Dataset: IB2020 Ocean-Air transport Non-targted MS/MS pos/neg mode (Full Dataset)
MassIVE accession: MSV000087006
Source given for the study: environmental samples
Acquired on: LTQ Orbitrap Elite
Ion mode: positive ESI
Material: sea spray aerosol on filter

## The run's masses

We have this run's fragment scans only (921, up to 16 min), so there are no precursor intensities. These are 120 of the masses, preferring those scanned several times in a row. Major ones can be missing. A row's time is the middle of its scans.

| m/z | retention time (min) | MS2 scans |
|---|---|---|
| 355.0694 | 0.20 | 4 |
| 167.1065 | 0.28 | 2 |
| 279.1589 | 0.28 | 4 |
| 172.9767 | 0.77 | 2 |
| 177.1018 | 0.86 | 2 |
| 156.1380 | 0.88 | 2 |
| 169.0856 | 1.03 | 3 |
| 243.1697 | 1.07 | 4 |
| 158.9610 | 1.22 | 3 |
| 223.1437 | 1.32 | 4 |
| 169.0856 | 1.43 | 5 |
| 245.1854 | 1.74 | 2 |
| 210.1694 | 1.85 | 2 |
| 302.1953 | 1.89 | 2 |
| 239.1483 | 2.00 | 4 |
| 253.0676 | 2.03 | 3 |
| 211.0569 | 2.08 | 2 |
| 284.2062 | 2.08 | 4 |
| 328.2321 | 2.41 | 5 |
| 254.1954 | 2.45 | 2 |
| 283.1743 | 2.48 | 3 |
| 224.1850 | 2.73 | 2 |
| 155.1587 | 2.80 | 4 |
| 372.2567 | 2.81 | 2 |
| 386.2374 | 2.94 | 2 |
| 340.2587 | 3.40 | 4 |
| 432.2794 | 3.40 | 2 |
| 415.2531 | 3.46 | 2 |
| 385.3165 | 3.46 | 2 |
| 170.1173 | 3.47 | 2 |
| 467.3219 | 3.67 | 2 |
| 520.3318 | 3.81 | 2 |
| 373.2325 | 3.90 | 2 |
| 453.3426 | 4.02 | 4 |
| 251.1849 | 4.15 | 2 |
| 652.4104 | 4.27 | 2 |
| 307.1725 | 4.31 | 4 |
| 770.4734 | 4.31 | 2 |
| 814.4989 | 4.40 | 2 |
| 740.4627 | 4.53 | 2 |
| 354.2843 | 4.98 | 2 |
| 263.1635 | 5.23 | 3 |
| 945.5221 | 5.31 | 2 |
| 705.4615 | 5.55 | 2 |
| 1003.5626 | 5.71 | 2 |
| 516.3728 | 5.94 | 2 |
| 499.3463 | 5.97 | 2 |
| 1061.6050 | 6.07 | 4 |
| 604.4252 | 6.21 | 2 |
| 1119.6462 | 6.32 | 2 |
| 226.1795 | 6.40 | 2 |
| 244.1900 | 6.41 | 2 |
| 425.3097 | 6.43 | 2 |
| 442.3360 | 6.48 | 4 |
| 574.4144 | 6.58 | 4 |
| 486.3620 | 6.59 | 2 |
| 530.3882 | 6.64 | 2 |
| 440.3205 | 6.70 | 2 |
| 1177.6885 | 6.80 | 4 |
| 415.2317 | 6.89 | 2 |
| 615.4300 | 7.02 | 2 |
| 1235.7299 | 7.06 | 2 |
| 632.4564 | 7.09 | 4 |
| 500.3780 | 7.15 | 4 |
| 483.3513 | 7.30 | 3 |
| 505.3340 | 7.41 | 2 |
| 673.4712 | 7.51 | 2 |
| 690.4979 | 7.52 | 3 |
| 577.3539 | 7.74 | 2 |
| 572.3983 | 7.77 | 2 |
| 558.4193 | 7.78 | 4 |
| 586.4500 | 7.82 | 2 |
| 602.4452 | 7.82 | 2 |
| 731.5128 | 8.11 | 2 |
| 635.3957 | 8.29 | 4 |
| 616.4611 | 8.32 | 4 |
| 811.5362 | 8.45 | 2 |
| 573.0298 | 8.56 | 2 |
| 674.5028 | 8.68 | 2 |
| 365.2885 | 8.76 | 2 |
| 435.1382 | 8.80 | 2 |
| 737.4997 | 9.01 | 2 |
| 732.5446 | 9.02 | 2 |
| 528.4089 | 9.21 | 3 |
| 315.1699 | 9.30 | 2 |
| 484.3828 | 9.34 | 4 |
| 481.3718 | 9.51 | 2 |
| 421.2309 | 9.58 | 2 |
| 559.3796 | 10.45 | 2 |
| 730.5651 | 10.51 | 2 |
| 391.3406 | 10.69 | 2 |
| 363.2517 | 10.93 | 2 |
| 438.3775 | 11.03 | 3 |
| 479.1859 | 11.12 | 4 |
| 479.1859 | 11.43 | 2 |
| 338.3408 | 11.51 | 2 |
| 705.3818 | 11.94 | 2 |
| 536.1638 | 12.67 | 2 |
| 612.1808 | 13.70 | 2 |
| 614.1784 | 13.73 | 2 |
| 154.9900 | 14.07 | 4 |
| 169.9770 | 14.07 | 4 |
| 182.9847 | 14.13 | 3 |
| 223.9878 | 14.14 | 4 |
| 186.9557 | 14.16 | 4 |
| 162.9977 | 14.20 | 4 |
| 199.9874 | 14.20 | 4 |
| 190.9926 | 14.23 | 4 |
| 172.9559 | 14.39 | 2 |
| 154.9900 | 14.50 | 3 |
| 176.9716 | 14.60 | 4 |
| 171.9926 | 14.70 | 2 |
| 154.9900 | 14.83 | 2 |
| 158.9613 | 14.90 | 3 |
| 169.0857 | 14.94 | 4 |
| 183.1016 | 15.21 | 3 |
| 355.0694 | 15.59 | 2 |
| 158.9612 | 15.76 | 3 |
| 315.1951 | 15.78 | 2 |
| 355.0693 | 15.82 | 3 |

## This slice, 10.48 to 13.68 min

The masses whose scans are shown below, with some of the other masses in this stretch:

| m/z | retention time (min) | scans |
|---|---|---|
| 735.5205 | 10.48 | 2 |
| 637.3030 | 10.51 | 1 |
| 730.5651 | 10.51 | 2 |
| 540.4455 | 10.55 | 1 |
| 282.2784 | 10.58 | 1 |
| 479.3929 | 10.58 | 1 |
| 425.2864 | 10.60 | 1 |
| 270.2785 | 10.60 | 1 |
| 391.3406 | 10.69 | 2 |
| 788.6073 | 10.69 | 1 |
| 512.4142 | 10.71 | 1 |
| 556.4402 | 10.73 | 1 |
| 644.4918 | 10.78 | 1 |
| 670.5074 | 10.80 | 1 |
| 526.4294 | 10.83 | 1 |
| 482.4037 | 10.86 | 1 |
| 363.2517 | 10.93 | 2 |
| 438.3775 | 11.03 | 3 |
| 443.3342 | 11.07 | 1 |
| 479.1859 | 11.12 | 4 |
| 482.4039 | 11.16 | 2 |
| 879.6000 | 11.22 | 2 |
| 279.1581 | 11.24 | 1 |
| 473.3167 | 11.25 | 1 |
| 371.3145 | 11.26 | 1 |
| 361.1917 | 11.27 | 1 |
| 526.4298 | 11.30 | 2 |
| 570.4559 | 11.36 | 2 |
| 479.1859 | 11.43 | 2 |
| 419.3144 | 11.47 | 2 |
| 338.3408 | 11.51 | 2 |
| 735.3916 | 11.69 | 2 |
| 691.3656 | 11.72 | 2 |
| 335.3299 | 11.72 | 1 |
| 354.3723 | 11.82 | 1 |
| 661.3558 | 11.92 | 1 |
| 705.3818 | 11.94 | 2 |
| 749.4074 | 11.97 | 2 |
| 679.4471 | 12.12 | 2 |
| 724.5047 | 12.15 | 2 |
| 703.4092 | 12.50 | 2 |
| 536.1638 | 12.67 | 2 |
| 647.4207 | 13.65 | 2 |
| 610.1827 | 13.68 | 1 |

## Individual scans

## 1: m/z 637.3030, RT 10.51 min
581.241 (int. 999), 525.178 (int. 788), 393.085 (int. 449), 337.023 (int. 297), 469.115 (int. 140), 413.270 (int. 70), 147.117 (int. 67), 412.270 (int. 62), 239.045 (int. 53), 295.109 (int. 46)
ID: Tentatively CC(C)(C)c1ccc(OP2(=O)OCC3(CO2)COP(=O)(Oc2ccc(C(C)(C)C)cc2C(C)(C)C)OC3)c(C(C)(C)C)c1 (C33H50O8P2, [M+H]+). A better scan would help confirm this.
Possible structures for C33H50O8P2 [M+H]+ (probability): CC(C)(C)c1ccc(OP2(=O)OCC3(CO2)COP(=O)(Oc2ccc(C(C)(C)C)cc2C(C)(C)C)OC3)c(C(C)(C)C)c1: 0.60; not listed: 0.40
Peak assignments: m/z 147.117 C11H15+; m/z 239.045 C11H12O4P+; m/z 295.109 C15H20O4P+; m/z 337.023 C11H15O8P2+; m/z 393.085 C15H23O8P2+; m/z 469.115 C21H27O8P2+ loss of C12H24; m/z 525.178 C25H35O8P2+ loss of C8H16; m/z 581.241 C29H43O8P2+ loss of C4H8

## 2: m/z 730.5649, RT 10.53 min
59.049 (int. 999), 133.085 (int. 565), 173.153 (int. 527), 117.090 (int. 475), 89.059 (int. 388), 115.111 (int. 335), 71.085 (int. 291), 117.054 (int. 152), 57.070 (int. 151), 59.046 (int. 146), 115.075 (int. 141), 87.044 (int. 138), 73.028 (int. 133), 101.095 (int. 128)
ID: Ion formula probably C37H80NO12+.
Peak assignments: m/z 57.070 C4H9+; m/z 59.049 C3H7O+; m/z 71.085 C5H11+; m/z 73.028 C3H5O2+; m/z 87.044 C4H7O2+; m/z 89.059 C4H9O2+; m/z 101.095 C6H13O+; m/z 115.075 C6H11O2+; m/z 115.111 C7H15O+; m/z 117.054 C5H9O3+; m/z 117.090 C6H13O2+; m/z 133.085 C6H13O3+; m/z 173.153 C10H21O2+

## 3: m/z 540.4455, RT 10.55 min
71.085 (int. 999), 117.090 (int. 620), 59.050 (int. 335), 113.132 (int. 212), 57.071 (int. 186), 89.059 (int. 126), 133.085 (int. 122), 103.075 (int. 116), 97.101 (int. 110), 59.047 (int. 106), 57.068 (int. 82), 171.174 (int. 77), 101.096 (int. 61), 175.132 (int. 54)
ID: Tentatively CCCCCCCCCCCCOCC(C)OCC(C)OCCOCCOCCOCCOCCO or a related isomer (C28H58O8, [M+NH4]+). Class: Organooxygen compounds.
Peak assignments: m/z 57.071 C4H9+; m/z 59.050 C3H7O+; m/z 71.085 C5H11+; m/z 97.101 C7H13+; m/z 101.096 C6H13O+; m/z 103.075 C5H11O2+; m/z 113.132 C8H17+; m/z 117.090 C6H13O2+; m/z 171.174 C11H23O+; m/z 175.132 C9H19O3+

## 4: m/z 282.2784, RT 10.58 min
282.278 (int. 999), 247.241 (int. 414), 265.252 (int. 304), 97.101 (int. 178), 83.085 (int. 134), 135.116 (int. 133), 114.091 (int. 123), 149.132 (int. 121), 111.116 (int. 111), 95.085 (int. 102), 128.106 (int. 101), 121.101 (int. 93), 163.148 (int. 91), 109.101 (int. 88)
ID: Tentatively the lipid FA 18:1 amide (C18H35NO, [M+H]+).
Peak assignments: m/z 83.085 C6H11+ loss of C12H25NO; m/z 95.085 C7H11+ loss of C11H25NO; m/z 97.101 C7H13+ loss of C11H23NO; m/z 109.101 C8H13+ loss of C10H23NO; m/z 111.116 C8H15+ loss of C10H21NO; m/z 114.091 C6H12NO+ loss of C12H24; m/z 121.101 C9H13+; m/z 128.106 C7H14NO+ loss of C11H22; m/z 135.116 C10H15+; m/z 149.132 C11H17+; m/z 247.241 C18H31+ loss of H2O + NH3; m/z 265.252 C18H33O+ loss of NH3; m/z 282.278 C18H36NO+ (precursor)

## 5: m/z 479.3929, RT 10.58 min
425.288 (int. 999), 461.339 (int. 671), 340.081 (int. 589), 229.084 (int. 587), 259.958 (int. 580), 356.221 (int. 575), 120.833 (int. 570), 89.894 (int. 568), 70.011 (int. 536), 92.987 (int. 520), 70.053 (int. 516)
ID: Ion formula C26H55O7+; adduct and structure open. A better scan would help confirm this.

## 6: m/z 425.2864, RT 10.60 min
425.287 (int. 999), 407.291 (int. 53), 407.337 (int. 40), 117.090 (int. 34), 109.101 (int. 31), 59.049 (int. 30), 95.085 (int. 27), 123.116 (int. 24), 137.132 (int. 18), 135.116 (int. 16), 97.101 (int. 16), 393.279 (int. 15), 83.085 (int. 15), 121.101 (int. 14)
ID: Ion formula probably C22H42NaO6+. A better scan would help confirm this.
Peak assignments: m/z 59.049 C3H7O+; m/z 83.085 C6H11+; m/z 95.085 C7H11+; m/z 97.101 C7H13+; m/z 109.101 C8H13+; m/z 117.090 C6H13O2+; m/z 121.101 C9H13+; m/z 123.116 C9H15+; m/z 135.116 C10H15+; m/z 137.132 C10H17+; m/z 425.287 C22H42NaO6+ (precursor)

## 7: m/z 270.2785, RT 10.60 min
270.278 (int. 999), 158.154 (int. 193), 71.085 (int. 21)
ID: Ion C17H36NO+, likely [M+H]+ of C17H35NO; structure open.
Possible structures for C17H35NO [M+H]+ (probability): N-octylnonanamide, CCCCCCCCNC(=O)CCCCCCCC: 0.14; N,N-dioctylformamide, CCCCCCCCN(C=O)CCCCCCCC: 0.04; not listed: 0.82
Peak assignments: m/z 71.085 C5H11+ loss of C12H25NO; m/z 158.154 C9H20NO+ loss of C8H16; m/z 270.278 C17H36NO+ (precursor)

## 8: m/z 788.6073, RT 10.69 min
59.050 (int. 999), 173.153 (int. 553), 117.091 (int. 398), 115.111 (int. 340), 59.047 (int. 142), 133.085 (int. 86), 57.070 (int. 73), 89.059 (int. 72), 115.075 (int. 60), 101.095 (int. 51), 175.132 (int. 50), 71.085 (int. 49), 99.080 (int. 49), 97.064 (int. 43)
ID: Ion C40H86NO13+, likely [M+NH4]+ of C40H82O13; structure open. Class: Organooxygen compounds.
Possible structures for C40H82O13 [M+NH4]+ (probability): CCCCOCC(C)OCC(C)OCC(C)OCC(C)OCC(C)OCC(C)OCC(C)OCC(C)OCC(C)OCC(C)OCC(C)OCC(C)O: 0.34; CCCCOC(C)COC(C)COC(C)COC(C)COC(C)COC(C)COC(C)COC(C)COC(C)COC(C)COC(C)COC(C)CO: 0.30; not listed: 0.36
Peak assignments: m/z 57.070 C4H9+; m/z 59.050 C3H7O+; m/z 71.085 C5H11+; m/z 89.059 C4H9O2+; m/z 97.064 C6H9O+; m/z 99.080 C6H11O+; m/z 101.095 C6H13O+; m/z 115.075 C6H11O2+; m/z 115.111 C7H15O+; m/z 117.091 C6H13O2+; m/z 133.085 C6H13O3+; m/z 173.153 C10H21O2+; m/z 175.132 C9H19O3+

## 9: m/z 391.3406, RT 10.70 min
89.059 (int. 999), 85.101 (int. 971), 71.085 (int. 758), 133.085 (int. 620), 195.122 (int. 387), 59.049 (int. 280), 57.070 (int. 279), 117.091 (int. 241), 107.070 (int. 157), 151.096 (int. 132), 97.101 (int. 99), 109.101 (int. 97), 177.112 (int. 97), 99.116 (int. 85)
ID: Tentatively 2-[2-[2-(2-tetradecoxyethoxy)ethoxy]ethoxy]ethanol, CCCCCCCCCCCCCCOCCOCCOCCOCCO or a related isomer (C22H46O5, [M+H]+). Class: Organooxygen compounds.
Peak assignments: m/z 57.070 C4H9+; m/z 59.049 C3H7O+; m/z 71.085 C5H11+; m/z 85.101 C6H13+; m/z 97.101 C7H13+; m/z 99.116 C7H15+; m/z 107.070 C4H11O3+; m/z 109.101 C8H13+; m/z 117.091 C6H13O2+; m/z 151.096 C6H15O4+; m/z 195.122 C8H19O5+ loss of C14H28

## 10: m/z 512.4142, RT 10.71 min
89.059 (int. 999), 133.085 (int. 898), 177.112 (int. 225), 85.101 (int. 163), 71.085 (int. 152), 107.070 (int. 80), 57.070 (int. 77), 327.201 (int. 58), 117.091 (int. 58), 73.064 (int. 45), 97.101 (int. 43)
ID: Tentatively Dodecylheptaglycol, CCCCCCCCCCCCOCCOCCOCCOCCOCCOCCOCCO or a related isomer (C26H54O8, [M+NH4]+). Class: Organooxygen compounds.
Peak assignments: m/z 57.070 C4H9+; m/z 71.085 C5H11+; m/z 73.064 C4H9O+; m/z 85.101 C6H13+; m/z 89.059 C4H9O2+; m/z 97.101 C7H13+; m/z 107.070 C4H11O3+; m/z 117.091 C6H13O2+; m/z 133.085 C6H13O3+; m/z 177.112 C8H17O4+; m/z 327.201 C14H31O8+ loss of C12H27N

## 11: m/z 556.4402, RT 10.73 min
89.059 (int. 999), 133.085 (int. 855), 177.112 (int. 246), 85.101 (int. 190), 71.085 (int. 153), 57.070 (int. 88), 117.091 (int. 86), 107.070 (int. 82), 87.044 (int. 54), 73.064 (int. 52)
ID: Tentatively Octaethylene glycol monododecyl ether, CCCCCCCCCCCCOCCOCCOCCOCCOCCOCCOCCOCCO or a related isomer (C28H58O9, [M+NH4]+). Class: Organooxygen compounds.
Peak assignments: m/z 57.070 C4H9+; m/z 71.085 C5H11+; m/z 73.064 C4H9O+; m/z 85.101 C6H13+; m/z 87.044 C4H7O2+; m/z 89.059 C4H9O2+; m/z 107.070 C4H11O3+; m/z 117.091 C6H13O2+; m/z 133.085 C6H13O3+; m/z 177.112 C8H17O4+

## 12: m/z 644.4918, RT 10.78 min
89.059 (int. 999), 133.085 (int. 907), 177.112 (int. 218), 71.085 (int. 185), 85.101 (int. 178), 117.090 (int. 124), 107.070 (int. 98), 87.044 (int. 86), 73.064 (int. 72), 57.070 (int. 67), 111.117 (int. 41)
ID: Tentatively CCCCCCCCCCCCOCCOCCOCCOCCOCCOCCOCCOCCOCCOCCO or a related isomer (C32H66O11, [M+NH4]+). Class: Organooxygen compounds.
Peak assignments: m/z 57.070 C4H9+; m/z 71.085 C5H11+; m/z 73.064 C4H9O+; m/z 85.101 C6H13+; m/z 87.044 C4H7O2+; m/z 89.059 C4H9O2+; m/z 107.070 C4H11O3+; m/z 111.117 C8H15+; m/z 117.090 C6H13O2+; m/z 133.085 C6H13O3+; m/z 177.112 C8H17O4+

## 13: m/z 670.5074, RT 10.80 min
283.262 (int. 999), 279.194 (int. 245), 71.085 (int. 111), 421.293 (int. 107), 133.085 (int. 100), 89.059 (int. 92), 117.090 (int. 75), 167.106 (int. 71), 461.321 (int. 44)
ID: Tentatively CCCCCCCCCCCCCCCC(=O)OCCOCCOCCOCCOCCOCCOCCOCCOCCO or a related isomer (C34H68O11, [M+NH4]+).
Possible structures for C34H68O11 [M+NH4]+ (probability): CCCCCCCCCCCCCCCC(=O)OCCOCCOCCOCCOCCOCCOCCOCCOCCO: 0.35; not listed: 0.65
Peak assignments: m/z 71.085 C5H11+; m/z 89.059 C4H9O2+; m/z 117.090 C6H13O2+; m/z 133.085 C6H13O3+; m/z 167.106 C10H15O2+; m/z 279.194 C17H27O3+; m/z 283.262 C18H35O2+

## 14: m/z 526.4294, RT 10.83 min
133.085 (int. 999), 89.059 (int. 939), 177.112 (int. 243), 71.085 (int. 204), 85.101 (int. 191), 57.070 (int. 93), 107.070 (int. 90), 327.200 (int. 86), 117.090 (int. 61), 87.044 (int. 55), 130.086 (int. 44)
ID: Tentatively CCCCCCCCCCCCCOCCOCCOCCOCCOCCOCCOCCO or a related isomer (C27H56O8, [M+NH4]+). Class: Organooxygen compounds.
Peak assignments: m/z 57.070 C4H9+; m/z 71.085 C5H11+; m/z 85.101 C6H13+; m/z 87.044 C4H7O2+; m/z 107.070 C4H11O3+; m/z 117.090 C6H13O2+; m/z 327.200 C14H31O8+ loss of C13H29N

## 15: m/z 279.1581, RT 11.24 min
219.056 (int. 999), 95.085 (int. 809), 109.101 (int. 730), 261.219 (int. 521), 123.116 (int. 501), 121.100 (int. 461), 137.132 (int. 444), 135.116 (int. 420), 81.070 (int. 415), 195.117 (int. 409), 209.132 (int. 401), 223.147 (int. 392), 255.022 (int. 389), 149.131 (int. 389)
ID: Ion formula C16H23O4+; adduct and structure open.
Peak assignments: m/z 81.070 C6H9+ loss of C10H14O4; m/z 95.085 C7H11+ loss of C9H12O4; m/z 109.101 C8H13+ loss of C8H10O4; m/z 121.100 C9H13+ loss of C7H10O4; m/z 123.116 C9H15+ loss of C7H8O4; m/z 135.116 C10H15+ loss of C6H8O4; m/z 137.132 C10H17+ loss of C6H6O4; m/z 149.131 C11H17+ loss of C5H6O4; m/z 195.117 C15H15+

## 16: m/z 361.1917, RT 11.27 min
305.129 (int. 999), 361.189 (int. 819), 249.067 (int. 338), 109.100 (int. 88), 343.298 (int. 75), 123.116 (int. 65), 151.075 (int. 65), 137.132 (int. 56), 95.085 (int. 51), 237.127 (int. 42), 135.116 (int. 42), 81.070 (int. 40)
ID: Losses from the precursor: C4H8 to 305.129. Small ions: 137.132 C10H17+, 123.116 C9H15+, 109.100 C8H13+, 95.085 C7H11+. Ranked ion formulas (unconfirmed): C20H26FN2O3+ 0.14.

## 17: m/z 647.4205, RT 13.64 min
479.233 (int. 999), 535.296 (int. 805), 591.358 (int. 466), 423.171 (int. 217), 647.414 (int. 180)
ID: Losses from the precursor: C4H8 to 591.358. Ranked ion formulas (unconfirmed): C41H60O4P+ 0.45; C31H59N4O10+ 0.12.

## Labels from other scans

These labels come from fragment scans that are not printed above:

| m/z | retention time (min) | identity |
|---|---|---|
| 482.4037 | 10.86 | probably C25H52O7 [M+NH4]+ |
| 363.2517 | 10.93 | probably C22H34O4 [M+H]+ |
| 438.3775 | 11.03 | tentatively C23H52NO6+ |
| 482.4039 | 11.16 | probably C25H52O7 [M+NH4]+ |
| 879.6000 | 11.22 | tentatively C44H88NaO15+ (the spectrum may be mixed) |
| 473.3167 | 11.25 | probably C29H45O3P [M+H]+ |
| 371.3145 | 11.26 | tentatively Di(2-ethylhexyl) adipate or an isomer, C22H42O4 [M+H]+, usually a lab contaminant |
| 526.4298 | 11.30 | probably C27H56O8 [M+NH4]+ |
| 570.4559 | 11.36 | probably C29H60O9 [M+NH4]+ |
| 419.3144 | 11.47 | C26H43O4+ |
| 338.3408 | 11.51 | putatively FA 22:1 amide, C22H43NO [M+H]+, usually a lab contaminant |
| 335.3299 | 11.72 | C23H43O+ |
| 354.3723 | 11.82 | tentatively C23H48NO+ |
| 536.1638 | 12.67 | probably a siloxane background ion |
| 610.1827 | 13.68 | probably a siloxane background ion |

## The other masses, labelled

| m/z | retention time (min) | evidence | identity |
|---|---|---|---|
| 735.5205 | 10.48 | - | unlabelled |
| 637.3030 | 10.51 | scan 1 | tentatively CC(C)(C)c1ccc(OP2(=O)OCC3(CO2)COP(=O)(Oc2ccc(C(C)(C)C)cc2C(C)(C)C)OC3)c(C(C)(C)C)c1, C33H50O8P2 [M+H]+, usually a lab contaminant |
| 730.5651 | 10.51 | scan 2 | tentatively C37H80NO12+ |
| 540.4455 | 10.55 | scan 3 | tentatively CCCCCCCCCCCCOCC(C)OCC(C)OCCOCCOCCOCCOCCO or an isomer, C28H58O8 [M+NH4]+, usually a lab contaminant |
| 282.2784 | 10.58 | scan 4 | tentatively FA 18:1 amide, C18H35NO [M+H]+, usually a lab contaminant |
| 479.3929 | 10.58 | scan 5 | probably C26H55O7+ |
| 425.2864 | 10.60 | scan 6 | tentatively C22H42NaO6+ |
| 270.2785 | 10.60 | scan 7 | probably C17H35NO [M+H]+ |
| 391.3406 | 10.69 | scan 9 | tentatively 2-[2-[2-(2-tetradecoxyethoxy)ethoxy]ethoxy]ethanol or an isomer, C22H46O5 [M+H]+, usually a lab contaminant |
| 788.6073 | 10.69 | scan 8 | probably C40H82O13 [M+NH4]+ |
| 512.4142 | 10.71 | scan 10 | tentatively Dodecylheptaglycol or an isomer, C26H54O8 [M+NH4]+, usually a lab contaminant |
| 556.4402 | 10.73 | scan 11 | tentatively Octaethylene glycol monododecyl ether or an isomer, C28H58O9 [M+NH4]+, usually a lab contaminant |
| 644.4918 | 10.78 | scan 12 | tentatively CCCCCCCCCCCCOCCOCCOCCOCCOCCOCCOCCOCCOCCOCCO or an isomer, C32H66O11 [M+NH4]+, usually a lab contaminant |
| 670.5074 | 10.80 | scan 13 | tentatively CCCCCCCCCCCCCCCC(=O)OCCOCCOCCOCCOCCOCCOCCOCCOCCO or an isomer, C34H68O11 [M+NH4]+, usually a lab contaminant |
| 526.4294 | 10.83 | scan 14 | tentatively CCCCCCCCCCCCCOCCOCCOCCOCCOCCOCCOCCO or an isomer, C27H56O8 [M+NH4]+, usually a lab contaminant |
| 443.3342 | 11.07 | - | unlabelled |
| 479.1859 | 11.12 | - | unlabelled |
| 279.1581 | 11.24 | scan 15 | C16H23O4+ |
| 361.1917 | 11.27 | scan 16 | unlabelled |
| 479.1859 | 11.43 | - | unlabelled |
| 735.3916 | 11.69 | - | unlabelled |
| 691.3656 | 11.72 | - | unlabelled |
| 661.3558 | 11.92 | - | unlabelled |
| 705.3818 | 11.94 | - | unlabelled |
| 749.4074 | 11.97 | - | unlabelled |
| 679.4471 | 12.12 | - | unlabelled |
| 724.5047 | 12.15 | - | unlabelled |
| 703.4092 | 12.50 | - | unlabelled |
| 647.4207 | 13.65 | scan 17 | unlabelled |